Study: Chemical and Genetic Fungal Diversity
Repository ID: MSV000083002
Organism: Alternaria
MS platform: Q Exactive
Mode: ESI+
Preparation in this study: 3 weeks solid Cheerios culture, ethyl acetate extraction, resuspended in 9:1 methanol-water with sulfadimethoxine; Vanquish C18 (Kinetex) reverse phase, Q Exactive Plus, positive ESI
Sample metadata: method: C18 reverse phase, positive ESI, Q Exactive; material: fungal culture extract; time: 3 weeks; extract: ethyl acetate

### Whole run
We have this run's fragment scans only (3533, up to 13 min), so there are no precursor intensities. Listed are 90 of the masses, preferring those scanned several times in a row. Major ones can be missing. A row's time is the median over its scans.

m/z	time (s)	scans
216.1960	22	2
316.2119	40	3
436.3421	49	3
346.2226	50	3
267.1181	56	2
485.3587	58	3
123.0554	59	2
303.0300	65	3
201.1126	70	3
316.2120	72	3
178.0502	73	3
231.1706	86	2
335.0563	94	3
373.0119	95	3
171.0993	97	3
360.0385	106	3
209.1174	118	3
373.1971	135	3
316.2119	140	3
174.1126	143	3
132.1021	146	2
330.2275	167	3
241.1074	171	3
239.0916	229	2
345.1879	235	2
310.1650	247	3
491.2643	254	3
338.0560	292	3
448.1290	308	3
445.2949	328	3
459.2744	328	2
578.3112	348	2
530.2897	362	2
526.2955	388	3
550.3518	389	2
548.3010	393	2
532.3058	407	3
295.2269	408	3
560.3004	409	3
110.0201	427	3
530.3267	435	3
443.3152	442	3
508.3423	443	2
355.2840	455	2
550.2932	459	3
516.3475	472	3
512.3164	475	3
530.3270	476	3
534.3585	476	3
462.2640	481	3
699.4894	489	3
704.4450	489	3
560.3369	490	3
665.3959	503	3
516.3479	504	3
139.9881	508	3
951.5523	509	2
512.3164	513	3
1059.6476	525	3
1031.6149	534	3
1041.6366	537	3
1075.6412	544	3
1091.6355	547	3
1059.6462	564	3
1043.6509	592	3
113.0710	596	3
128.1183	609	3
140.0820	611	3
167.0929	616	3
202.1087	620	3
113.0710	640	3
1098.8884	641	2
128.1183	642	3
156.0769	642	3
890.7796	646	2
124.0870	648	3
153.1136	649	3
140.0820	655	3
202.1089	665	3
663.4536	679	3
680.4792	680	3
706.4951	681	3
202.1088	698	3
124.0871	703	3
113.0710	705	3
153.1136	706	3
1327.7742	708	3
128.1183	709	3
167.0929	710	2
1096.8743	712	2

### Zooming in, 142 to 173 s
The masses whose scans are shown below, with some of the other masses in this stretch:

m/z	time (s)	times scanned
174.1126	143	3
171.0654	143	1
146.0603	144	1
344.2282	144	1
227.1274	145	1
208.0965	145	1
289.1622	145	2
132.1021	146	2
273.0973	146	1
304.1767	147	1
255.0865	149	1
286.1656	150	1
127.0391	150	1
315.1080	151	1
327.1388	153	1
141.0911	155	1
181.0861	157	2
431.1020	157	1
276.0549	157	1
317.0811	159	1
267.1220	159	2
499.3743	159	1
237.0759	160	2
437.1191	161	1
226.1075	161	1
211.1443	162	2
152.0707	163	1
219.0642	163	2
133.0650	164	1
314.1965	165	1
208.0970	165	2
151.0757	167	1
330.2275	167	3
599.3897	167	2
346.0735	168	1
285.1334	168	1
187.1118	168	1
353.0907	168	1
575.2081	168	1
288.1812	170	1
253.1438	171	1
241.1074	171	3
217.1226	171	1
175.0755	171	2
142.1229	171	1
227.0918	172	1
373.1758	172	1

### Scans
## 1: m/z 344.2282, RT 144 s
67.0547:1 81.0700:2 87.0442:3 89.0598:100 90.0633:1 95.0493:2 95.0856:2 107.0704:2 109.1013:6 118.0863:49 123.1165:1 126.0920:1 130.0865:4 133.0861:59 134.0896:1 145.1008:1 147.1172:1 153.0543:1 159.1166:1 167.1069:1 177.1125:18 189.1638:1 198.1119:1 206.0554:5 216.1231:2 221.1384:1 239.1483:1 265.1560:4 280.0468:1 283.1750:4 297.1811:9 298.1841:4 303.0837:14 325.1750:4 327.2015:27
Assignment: Ion formula C14H34NO8+; adduct and structure open. Likely class: Organooxygen compounds.
Peak assignments: 89.0598 = C4H9O2+; 109.1013 = C8H13+; 133.0861 = C6H13O3+; 177.1125 = C8H17O4+; 327.2015 = C14H31O8+ (loss of NH3)

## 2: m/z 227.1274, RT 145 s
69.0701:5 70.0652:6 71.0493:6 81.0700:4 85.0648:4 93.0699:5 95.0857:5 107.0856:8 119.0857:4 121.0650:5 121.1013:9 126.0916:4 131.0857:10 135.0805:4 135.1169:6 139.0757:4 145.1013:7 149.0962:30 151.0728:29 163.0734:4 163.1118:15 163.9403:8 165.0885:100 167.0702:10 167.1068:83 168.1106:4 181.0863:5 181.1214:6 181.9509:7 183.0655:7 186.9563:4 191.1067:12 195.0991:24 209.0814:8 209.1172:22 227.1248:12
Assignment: Ion C12H19O4+, likely [M+H]+ of C12H18O4; structure open. A better scan would help confirm this.
Peak assignments: 69.0701 = C5H9+; 71.0493 = C4H7O+; 81.0700 = C6H9+; 85.0648 = C5H9O+; 93.0699 = C7H9+; 95.0857 = C7H11+; 107.0856 = C8H11+; 121.0650 = C8H9O+; 131.0857 = C10H11+; 135.0805 = C9H11O+ (loss of C3H8O3); 135.1169 = C10H15+ (loss of C2H4O4); 145.1013 = C11H13+; 149.0962 = C10H13O+ (loss of C2H6O3); 163.1118 = C11H15O+ (loss of CH2O2 + H2O); 167.0702 = C9H11O3+ (loss of C3H8O); 167.1068 = C10H15O2+ (loss of C2H4O2); 181.0863 = C10H13O3+ (loss of C2H6O); 183.0655 = C9H11O4+ (loss of C3H8); 191.1067 = C12H15O2+ (loss of 2 H2O); 209.1172 = C12H17O3+ (loss of H2O)

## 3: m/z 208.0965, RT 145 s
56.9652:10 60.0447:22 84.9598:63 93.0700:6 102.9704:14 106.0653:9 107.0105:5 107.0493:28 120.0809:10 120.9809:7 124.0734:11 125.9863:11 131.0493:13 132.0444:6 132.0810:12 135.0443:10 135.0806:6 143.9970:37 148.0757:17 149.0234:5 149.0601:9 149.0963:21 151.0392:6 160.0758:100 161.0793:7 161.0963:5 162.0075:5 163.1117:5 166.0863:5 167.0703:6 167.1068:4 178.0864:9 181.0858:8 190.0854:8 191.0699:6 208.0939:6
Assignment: [M+H]+ of C11H13NO3; best candidate, uncertain: 3-acetamido-3-phenylpropanoic acid, CC(=O)NC(CC(=O)O)c1ccccc1. A better scan would help confirm this.
Structure candidates for C11H13NO3 [M+H]+, most likely first: 3-acetamido-3-phenylpropanoic acid, CC(=O)NC(CC(=O)O)c1ccccc1 0.65; not listed 0.35
Peak assignments: 60.0447 = C2H6NO+; 93.0700 = C7H9+; 106.0653 = C7H8N+; 107.0493 = C7H7O+; 120.0809 = C8H10N+ (loss of C3H4O3); 131.0493 = C9H7O+ (loss of C2H7NO2); 132.0444 = C8H6NO+ (loss of C3H8O2); 132.0810 = C9H10N+ (loss of C2H4O3); 135.0443 = C8H7O2+ (loss of C3H7NO); 135.0806 = C9H11O+ (loss of C2H3NO2); 148.0757 = C9H10NO+ (loss of C2H4O2); 149.0234 = C8H5O3+ (loss of C3H9N); 149.0601 = C9H9O2+ (loss of C2H5NO); 149.0963 = C10H13O+ (loss of CHNO2); 151.0392 = C8H7O3+ (loss of C3H7N); 160.0758 = C10H10NO+ (loss of CH4O2); 166.0863 = C9H12NO2+ (loss of C2H2O); 167.0703 = C9H11O3+ (loss of C2H3N); 178.0864 = C10H12NO2+ (loss of CH2O); 181.0858 = C10H13O3+ (loss of HCN); 190.0854 = C11H12NO2+ (loss of H2O); 191.0699 = C11H11O3+ (loss of NH3)

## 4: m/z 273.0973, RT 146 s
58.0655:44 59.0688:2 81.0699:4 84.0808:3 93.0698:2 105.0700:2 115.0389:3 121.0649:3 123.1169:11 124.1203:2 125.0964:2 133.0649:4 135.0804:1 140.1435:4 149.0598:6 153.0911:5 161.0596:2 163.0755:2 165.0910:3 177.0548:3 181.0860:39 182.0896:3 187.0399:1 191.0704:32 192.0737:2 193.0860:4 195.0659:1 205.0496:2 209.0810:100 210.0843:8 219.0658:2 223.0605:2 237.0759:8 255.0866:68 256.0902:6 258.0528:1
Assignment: Ion C12H17O7+, likely [M+H]+ of C12H16O7; structure open.
Peak assignments: 123.1169 = C9H15+; 149.0598 = C9H9O2+; 153.0911 = C9H13O2+; 181.0860 = C10H13O3+ (loss of C2H4O4); 191.0704 = C11H11O3+; 209.0810 = C11H13O4+ (loss of CH2O2 + H2O); 237.0759 = C12H13O5+ (loss of 2 H2O); 255.0866 = C12H15O6+ (loss of H2O)

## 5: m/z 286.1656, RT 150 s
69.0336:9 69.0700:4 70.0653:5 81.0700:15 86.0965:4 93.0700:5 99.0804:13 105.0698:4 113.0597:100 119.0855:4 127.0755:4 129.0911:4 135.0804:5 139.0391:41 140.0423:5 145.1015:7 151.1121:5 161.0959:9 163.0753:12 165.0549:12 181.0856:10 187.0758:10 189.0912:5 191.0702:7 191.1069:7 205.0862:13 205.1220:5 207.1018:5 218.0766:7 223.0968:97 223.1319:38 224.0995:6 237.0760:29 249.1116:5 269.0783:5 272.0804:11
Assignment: Best ion formula, uncertain: C14H24NO5+. A better scan would help confirm this.
Peak assignments: 69.0336 = C4H5O+; 69.0700 = C5H9+; 81.0700 = C6H9+; 93.0700 = C7H9+; 99.0804 = C6H11O+; 105.0698 = C8H9+; 113.0597 = C6H9O2+; 119.0855 = C9H11+; 135.0804 = C9H11O+; 139.0391 = C7H7O3+; 145.1015 = C11H13+; 151.1121 = C10H15O+; 161.0959 = C11H13O+; 181.0856 = C10H13O3+; 187.0758 = C12H11O2+; 189.0912 = C12H13O2+; 191.0702 = C11H11O3+; 191.1069 = C12H15O2+; 205.0862 = C12H13O3+; 205.1220 = C13H17O2+; 207.1018 = C12H15O3+; 223.0968 = C12H15O4+

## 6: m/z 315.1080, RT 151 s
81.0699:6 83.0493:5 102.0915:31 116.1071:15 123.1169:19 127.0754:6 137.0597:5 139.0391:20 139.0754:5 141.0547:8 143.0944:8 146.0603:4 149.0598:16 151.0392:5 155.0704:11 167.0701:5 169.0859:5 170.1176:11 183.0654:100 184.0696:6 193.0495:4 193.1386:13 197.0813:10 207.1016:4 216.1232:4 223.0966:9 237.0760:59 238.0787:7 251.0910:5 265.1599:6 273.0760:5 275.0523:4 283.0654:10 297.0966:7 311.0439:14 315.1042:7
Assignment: Ion C14H19O8+, likely [M+H]+ of C14H18O8; structure open.
Peak assignments: 81.0699 = C6H9+; 83.0493 = C5H7O+; 123.1169 = C9H15+; 127.0754 = C7H11O2+; 137.0597 = C8H9O2+; 139.0391 = C7H7O3+; 139.0754 = C8H11O2+; 141.0547 = C7H9O3+; 149.0598 = C9H9O2+; 151.0392 = C8H7O3+; 155.0704 = C8H11O3+; 167.0701 = C9H11O3+; 169.0859 = C9H13O3+; 183.0654 = C9H11O4+; 197.0813 = C10H13O4+; 207.1016 = C12H15O3+; 223.0966 = C12H15O4+ (loss of C2H4O4); 237.0760 = C12H13O5+ (loss of C2H6O3); 251.0910 = C13H15O5+ (loss of CH2O2 + H2O); 297.0966 = C14H17O7+ (loss of H2O); 315.1042 = precursor

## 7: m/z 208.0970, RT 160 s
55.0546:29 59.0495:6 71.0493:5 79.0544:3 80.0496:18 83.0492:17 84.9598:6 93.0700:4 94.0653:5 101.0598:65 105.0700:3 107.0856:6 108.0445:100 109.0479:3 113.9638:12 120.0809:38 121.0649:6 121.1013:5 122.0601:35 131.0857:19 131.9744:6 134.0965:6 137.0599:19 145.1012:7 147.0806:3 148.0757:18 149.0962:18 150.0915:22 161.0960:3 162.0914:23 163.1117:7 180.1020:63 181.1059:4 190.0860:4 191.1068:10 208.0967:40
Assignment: Ion formula C11H14NO3+; adduct and structure open.
Peak assignments: 55.0546 = C4H7+; 59.0495 = C3H7O+; 71.0493 = C4H7O+; 80.0496 = C5H6N+; 83.0492 = C5H7O+; 93.0700 = C7H9+; 94.0653 = C6H8N+; 101.0598 = C5H9O2+; 107.0856 = C8H11+; 108.0445 = C6H6NO+; 120.0809 = C8H10N+ (loss of C3H4O3); 121.0649 = C8H9O+ (loss of C3H5NO2); 122.0601 = C7H8NO+ (loss of C4H6O2); 131.0857 = C10H11+ (loss of CH3NO3); 134.0965 = C9H12N+ (loss of C2H2O3); 137.0599 = C8H9O2+ (loss of C3H5NO); 148.0757 = C9H10NO+ (loss of C2H4O2); 149.0962 = C10H13O+ (loss of CHNO2); 150.0915 = C9H12NO+ (loss of C2H2O2); 162.0914 = C10H12NO+ (loss of CH2O2); 180.1020 = C10H14NO2+ (loss of CO); 208.0967 = precursor

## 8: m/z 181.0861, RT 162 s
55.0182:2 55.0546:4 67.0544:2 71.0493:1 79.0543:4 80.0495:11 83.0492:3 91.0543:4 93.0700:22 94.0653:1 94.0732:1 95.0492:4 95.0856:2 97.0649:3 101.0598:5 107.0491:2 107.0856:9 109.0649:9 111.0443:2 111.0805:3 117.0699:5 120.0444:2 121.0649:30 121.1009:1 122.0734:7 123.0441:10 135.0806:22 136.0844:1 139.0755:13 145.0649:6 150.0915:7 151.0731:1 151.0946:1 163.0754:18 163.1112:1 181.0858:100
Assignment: Ion formula C10H13O3+; adduct and structure open.
Peak assignments: 55.0182 = C3H3O+; 55.0546 = C4H7+; 67.0544 = C5H7+; 71.0493 = C4H7O+; 79.0543 = C6H7+; 83.0492 = C5H7O+ (loss of C5H6O2); 91.0543 = C7H7+ (loss of C3H6O3); 93.0700 = C7H9+ (loss of C3H4O3); 95.0492 = C6H7O+ (loss of C4H6O2); 95.0856 = C7H11+ (loss of C3H2O3); 97.0649 = C6H9O+ (loss of C4H4O2); 101.0598 = C5H9O2+ (loss of C5H4O); 107.0491 = C7H7O+ (loss of C3H6O2); 107.0856 = C8H11+ (loss of C2H2O3); 109.0649 = C7H9O+ (loss of C3H4O2); 111.0443 = C6H7O2+ (loss of C4H6O); 111.0805 = C7H11O+ (loss of C3H2O2); 117.0699 = C9H9+ (loss of CH2O2 + H2O); 121.0649 = C8H9O+ (loss of C2H4O2); 122.0734 = C8H10O+•; 123.0441 = C7H7O2+ (loss of C3H6O); 135.0806 = C9H11O+ (loss of CH2O2); 139.0755 = C8H11O2+ (loss of C2H2O); 145.0649 = C10H9O+ (loss of 2 H2O); 163.0754 = C10H11O2+ (loss of H2O); 181.0858 = precursor

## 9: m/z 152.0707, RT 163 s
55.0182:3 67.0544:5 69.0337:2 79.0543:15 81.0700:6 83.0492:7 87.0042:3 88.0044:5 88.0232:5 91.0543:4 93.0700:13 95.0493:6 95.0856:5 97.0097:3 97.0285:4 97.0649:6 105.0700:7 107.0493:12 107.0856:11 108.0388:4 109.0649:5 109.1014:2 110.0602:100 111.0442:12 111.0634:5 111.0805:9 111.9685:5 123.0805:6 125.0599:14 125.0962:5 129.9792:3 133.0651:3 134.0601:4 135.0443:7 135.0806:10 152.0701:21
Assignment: Ion formula C8H10NO2+; adduct and structure open.
Peak assignments: 67.0544 = C5H7+ (loss of C3H3NO2); 79.0543 = C6H7+ (loss of C2H3NO2); 81.0700 = C6H9+ (loss of C2HNO2); 83.0492 = C5H7O+ (loss of C3H3NO); 93.0700 = C7H9+ (loss of CHNO2); 95.0493 = C6H7O+ (loss of C2H3NO); 97.0285 = C5H5O2+ (loss of C3H5N); 97.0649 = C6H9O+ (loss of C2HNO); 107.0493 = C7H7O+ (loss of CH3NO); 109.0649 = C7H9O+ (loss of HNCO); 110.0602 = C6H8NO+ (loss of C2H2O); 111.0442 = C6H7O2+ (loss of C2H3N); 125.0599 = C7H9O2+ (loss of HCN); 134.0601 = C8H8NO+ (loss of H2O); 135.0443 = C8H7O2+ (loss of NH3); 152.0701 = precursor

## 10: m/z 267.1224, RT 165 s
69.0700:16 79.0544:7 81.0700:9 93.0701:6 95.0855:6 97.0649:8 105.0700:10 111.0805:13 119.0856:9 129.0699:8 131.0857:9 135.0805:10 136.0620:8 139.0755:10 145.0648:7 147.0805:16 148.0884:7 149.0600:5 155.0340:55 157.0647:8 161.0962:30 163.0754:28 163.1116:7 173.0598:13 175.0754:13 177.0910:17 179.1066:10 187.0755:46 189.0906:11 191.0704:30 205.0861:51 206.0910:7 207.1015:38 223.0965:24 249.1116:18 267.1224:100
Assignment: Ion formula C14H19O5+; adduct and structure open.
Peak assignments: 69.0700 = C5H9+; 79.0544 = C6H7+; 81.0700 = C6H9+; 93.0701 = C7H9+; 95.0855 = C7H11+; 97.0649 = C6H9O+; 105.0700 = C8H9+; 111.0805 = C7H11O+; 119.0856 = C9H11+; 129.0699 = C10H9+; 131.0857 = C10H11+; 135.0805 = C9H11O+; 139.0755 = C8H11O2+; 145.0648 = C10H9O+; 147.0805 = C10H11O+; 148.0884 = C10H12O+•; 149.0600 = C9H9O2+; 155.0340 = C7H7O4+; 157.0647 = C11H9O+; 161.0962 = C11H13O+; 163.0754 = C10H11O2+; 163.1116 = C11H15O+; 173.0598 = C11H9O2+; 175.0754 = C11H11O2+ (loss of C3H8O3); 177.0910 = C11H13O2+ (loss of C3H6O3); 179.1066 = C11H15O2+ (loss of C3H4O3); 187.0755 = C12H11O2+; 189.0906 = C12H13O2+ (loss of C2H6O3); 191.0704 = C11H11O3+ (loss of C3H8O2); 205.0861 = C12H13O3+ (loss of C2H6O2); 207.1015 = C12H15O3+ (loss of C2H4O2); 223.0965 = C12H15O4+ (loss of C2H4O); 249.1116 = C14H17O4+ (loss of H2O); 267.1224 = precursor

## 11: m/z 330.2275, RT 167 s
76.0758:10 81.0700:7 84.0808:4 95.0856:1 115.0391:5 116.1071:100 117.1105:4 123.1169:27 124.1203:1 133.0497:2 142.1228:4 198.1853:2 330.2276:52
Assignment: Ion C17H32NO5+, likely [M+H]+ of C17H31NO5; structure open.
Structure candidates for C17H31NO5 [M+H]+, most likely first: COCCN1C(C)(C)CC(OC(=O)CCCC(=O)O)CC1(C)C (in silico) 0.09; COCCN1C(C)(C)CC(OC(=O)CCC(=O)OC)CC1(C)C (in silico) 0.06; not listed 0.85
Peak assignments: 76.0758 = C3H10NO+; 81.0700 = C6H9+; 84.0808 = C5H10N+; 115.0391 = C5H7O3+; 116.1071 = C6H14NO+; 123.1169 = C9H15+; 142.1228 = C8H16NO+; 330.2276 = precursor

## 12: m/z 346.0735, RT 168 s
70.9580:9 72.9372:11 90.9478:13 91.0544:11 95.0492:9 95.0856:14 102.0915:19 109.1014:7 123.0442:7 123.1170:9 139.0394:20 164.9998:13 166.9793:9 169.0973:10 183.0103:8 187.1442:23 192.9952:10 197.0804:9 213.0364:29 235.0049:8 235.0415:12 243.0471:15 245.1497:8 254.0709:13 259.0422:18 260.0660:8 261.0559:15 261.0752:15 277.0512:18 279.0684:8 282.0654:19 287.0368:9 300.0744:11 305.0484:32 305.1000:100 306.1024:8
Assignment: Low-mass fragments fit 139.0394 C7H7O3+, 123.1170 C9H15+, 123.0442 C7H7O2+, 109.1014 C8H13+, 102.0915 C5H12NO+, 95.0856 C7H11+, 95.0492 C6H7O+, 91.0544 C7H7+.

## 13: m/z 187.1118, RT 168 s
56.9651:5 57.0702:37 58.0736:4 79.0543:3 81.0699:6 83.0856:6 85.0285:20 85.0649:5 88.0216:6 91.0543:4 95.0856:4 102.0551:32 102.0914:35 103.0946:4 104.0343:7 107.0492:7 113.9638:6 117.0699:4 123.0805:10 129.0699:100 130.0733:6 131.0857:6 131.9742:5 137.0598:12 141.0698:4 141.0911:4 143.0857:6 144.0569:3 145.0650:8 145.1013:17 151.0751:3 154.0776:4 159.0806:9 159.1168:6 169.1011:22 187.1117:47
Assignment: Ion formula C13H15O+; adduct and structure open.
Peak assignments: 57.0702 = C4H9+; 81.0699 = C6H9+; 83.0856 = C6H11+; 85.0649 = C5H9O+; 107.0492 = C7H7O+ (loss of C6H8); 117.0699 = C9H9+ (loss of C4H6O); 123.0805 = C8H11O+ (loss of C5H4); 129.0699 = C10H9+ (loss of C3H6O); 131.0857 = C10H11+ (loss of C3H4O); 141.0698 = C11H9+ (loss of C2H6O); 143.0857 = C11H11+ (loss of C2H4O); 145.0650 = C10H9O+ (loss of C3H6); 145.1013 = C11H13+ (loss of C2H2O); 159.0806 = C11H11O+ (loss of C2H4); 159.1168 = C12H15+ (loss of CO); 169.1011 = C13H13+ (loss of H2O); 187.1117 = precursor

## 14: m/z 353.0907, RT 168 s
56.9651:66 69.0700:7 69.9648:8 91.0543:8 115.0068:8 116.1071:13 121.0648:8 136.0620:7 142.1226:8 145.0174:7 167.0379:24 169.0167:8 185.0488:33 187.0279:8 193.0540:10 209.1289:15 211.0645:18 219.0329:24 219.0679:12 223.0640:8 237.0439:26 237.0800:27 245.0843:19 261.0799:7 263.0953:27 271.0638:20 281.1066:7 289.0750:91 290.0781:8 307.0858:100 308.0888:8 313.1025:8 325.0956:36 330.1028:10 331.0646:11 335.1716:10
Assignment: Mass differences fit CO to 325.0956, CH2O2 to 307.0858, CH2O2 + H2O to 289.0750. Low-mass fragments fit 142.1226 C8H16NO+, 136.0620 C5H6N5+, 121.0648 C8H9O+, 116.1071 C6H14NO+, 91.0543 C7H7+, 69.0700 C5H9+.

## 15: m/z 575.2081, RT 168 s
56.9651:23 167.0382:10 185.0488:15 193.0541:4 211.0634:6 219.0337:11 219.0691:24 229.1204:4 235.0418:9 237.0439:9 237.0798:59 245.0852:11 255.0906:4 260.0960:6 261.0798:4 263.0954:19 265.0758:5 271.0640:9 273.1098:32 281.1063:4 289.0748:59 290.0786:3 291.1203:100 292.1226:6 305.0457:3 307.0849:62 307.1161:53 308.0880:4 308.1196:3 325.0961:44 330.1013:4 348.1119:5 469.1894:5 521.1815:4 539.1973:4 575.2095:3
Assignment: Best ion formula, uncertain: C24H35N2O14+. This ion alone may not settle the call.

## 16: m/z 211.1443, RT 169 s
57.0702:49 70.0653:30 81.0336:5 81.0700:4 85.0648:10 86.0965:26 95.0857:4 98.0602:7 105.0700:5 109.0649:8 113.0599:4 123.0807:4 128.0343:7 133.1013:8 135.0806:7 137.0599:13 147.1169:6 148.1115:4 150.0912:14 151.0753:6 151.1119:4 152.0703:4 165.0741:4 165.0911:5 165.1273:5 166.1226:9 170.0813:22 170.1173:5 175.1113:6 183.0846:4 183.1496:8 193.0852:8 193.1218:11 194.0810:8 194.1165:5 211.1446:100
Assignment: Ion C11H19N2O2+, likely [M+H]+ of C11H18N2O2; structure open.
Structure candidates for C11H18N2O2 [M+H]+, most likely first: Cyclo(proline-leucine), CC(C)CC1NC(=O)C2CCCN2C1=O 0.29; CC(C)CC1C(=O)NC2CCCN2C1=O 0.04; not listed 0.67
Peak assignments: 57.0702 = C4H9+; 70.0653 = C4H8N+; 81.0336 = C5H5O+; 81.0700 = C6H9+; 85.0648 = C5H9O+; 86.0965 = C5H12N+; 95.0857 = C7H11+; 98.0602 = C5H8NO+; 105.0700 = C8H9+; 109.0649 = C7H9O+; 113.0599 = C6H9O2+ (loss of C5H10N2); 123.0807 = C8H11O+ (loss of C3H8N2O); 133.1013 = C10H13+ (loss of CH6N2O2); 135.0806 = C9H11O+ (loss of C2H8N2O); 137.0599 = C8H9O2+ (loss of C3H10N2); 148.1115 = C10H14N+ (loss of CH5NO2); 150.0912 = C9H12NO+ (loss of C2H7NO); 151.0753 = C9H11O2+ (loss of C2H8N2); 151.1119 = C10H15O+ (loss of CH4N2O); 152.0703 = C8H10NO2+ (loss of C3H9N); 165.0911 = C10H13O2+ (loss of CH6N2); 166.1226 = C10H16NO+ (loss of CH3NO); 170.1173 = C9H16NO2+ (loss of C2H3N); 183.1496 = C10H19N2O+ (loss of CO); 211.1446 = precursor

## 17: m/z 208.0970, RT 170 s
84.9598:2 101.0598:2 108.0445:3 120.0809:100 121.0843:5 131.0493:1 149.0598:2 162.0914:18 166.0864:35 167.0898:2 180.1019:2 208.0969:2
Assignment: Level 2: N-acetylphenylalanine | C11H13NO3 | [M+H]+ | CC(=O)NC(Cc1ccccc1)C(=O)O.
Peak assignments: 120.0809 = C8H10N+ phenylalanine immonium; 131.0493 = C9H7O+ (loss of C2H7NO2); 149.0598 = C9H9O2+ (loss of C2H5NO); 162.0914 = C10H12NO+ (loss of CH2O2); 166.0864 = C9H12NO2+ (loss of C2H2O); 208.0969 = precursor

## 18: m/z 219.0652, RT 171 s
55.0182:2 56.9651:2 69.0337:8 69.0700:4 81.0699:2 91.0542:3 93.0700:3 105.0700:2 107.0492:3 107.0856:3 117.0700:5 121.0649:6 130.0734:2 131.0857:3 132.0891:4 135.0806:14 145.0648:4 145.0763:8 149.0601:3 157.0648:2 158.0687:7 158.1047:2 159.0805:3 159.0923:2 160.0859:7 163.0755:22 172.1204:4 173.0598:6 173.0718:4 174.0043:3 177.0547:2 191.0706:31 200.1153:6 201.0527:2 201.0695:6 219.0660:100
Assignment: Ion formula C12H11O4+; adduct and structure open.
Structure candidates, most likely first: Radicinin, CC=Cc1cc2c(c(=O)o1)C(=O)C(O)C(C)O2 as [M+H-H2O]+ 0.16; 5,8-dihydroxy-6,7-dimethylnaphthalene-1,4-dione, Cc1c(C)c(O)c2c(c1O)C(=O)C=CC2=O as [M+H]+ 0.05; not listed 0.79
Peak assignments: 55.0182 = C3H3O+; 69.0337 = C4H5O+; 91.0542 = C7H7+; 105.0700 = C8H9+; 107.0492 = C7H7O+; 117.0700 = C9H9+; 121.0649 = C8H9O+ (loss of C4H2O3); 131.0857 = C10H11+ (loss of C2O4); 135.0806 = C9H11O+ (loss of C3O3); 145.0648 = C10H9O+ (loss of C2H2O3); 149.0601 = C9H9O2+ (loss of C3H2O2); 157.0648 = C11H9O+ (loss of CH2O3); 163.0755 = C10H11O2+ (loss of C2O2); 173.0598 = C11H9O2+ (loss of CH2O2); 177.0547 = C10H9O3+ (loss of C2H2O); 191.0706 = C11H11O3+ (loss of CO); 219.0660 = precursor

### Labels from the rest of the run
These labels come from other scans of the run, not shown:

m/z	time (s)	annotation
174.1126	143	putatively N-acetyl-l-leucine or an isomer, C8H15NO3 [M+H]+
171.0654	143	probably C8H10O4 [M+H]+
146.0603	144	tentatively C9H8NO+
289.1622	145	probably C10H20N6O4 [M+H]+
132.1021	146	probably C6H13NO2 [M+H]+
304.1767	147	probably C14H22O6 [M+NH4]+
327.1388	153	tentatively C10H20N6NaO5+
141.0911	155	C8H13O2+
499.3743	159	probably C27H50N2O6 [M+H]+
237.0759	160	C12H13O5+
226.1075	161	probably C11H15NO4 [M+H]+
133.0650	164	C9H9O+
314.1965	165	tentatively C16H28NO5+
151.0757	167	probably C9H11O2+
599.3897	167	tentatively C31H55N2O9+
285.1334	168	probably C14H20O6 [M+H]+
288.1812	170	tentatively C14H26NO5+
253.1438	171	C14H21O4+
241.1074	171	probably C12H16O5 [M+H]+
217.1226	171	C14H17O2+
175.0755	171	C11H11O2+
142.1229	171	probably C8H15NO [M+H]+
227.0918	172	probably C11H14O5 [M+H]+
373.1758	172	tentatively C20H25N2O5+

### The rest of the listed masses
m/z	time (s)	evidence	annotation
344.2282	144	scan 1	C14H34NO8+
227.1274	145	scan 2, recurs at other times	probably C12H18O4 [M+H]+ (perhaps background, or a peak's tail)
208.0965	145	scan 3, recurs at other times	tentatively 3-acetamido-3-phenylpropanoic acid, C11H13NO3 [M+H]+ (perhaps background, or a peak's tail)
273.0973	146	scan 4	probably C12H16O7 [M+H]+
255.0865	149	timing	probably [M+H-H2O]+ of the molecule that gives 273.0973 (C12H16O7)
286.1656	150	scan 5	tentatively C14H24NO5+
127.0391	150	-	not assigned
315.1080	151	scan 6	probably C14H18O8 [M+H]+
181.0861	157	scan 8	C10H13O3+
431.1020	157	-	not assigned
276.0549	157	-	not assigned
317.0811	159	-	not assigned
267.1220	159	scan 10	C14H19O5+
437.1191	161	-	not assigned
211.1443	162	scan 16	probably C11H18N2O2 [M+H]+
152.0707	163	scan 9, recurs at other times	C8H10NO2+ (perhaps background, or a peak's tail)
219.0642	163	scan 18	C12H11O4+
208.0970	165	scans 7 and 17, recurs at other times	putatively N-acetylphenylalanine, C11H13NO3 [M+H]+ (perhaps background, or a peak's tail)
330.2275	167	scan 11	probably C17H31NO5 [M+H]+
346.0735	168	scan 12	not assigned
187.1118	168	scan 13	C13H15O+
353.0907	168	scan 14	not assigned
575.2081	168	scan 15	tentatively C24H35N2O14+

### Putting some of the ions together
- At 146 s, 2 masses probably come from one molecule, C12H16O7: 273.0973 [M+H]+ and 255.0865 [M+H-H2O]+.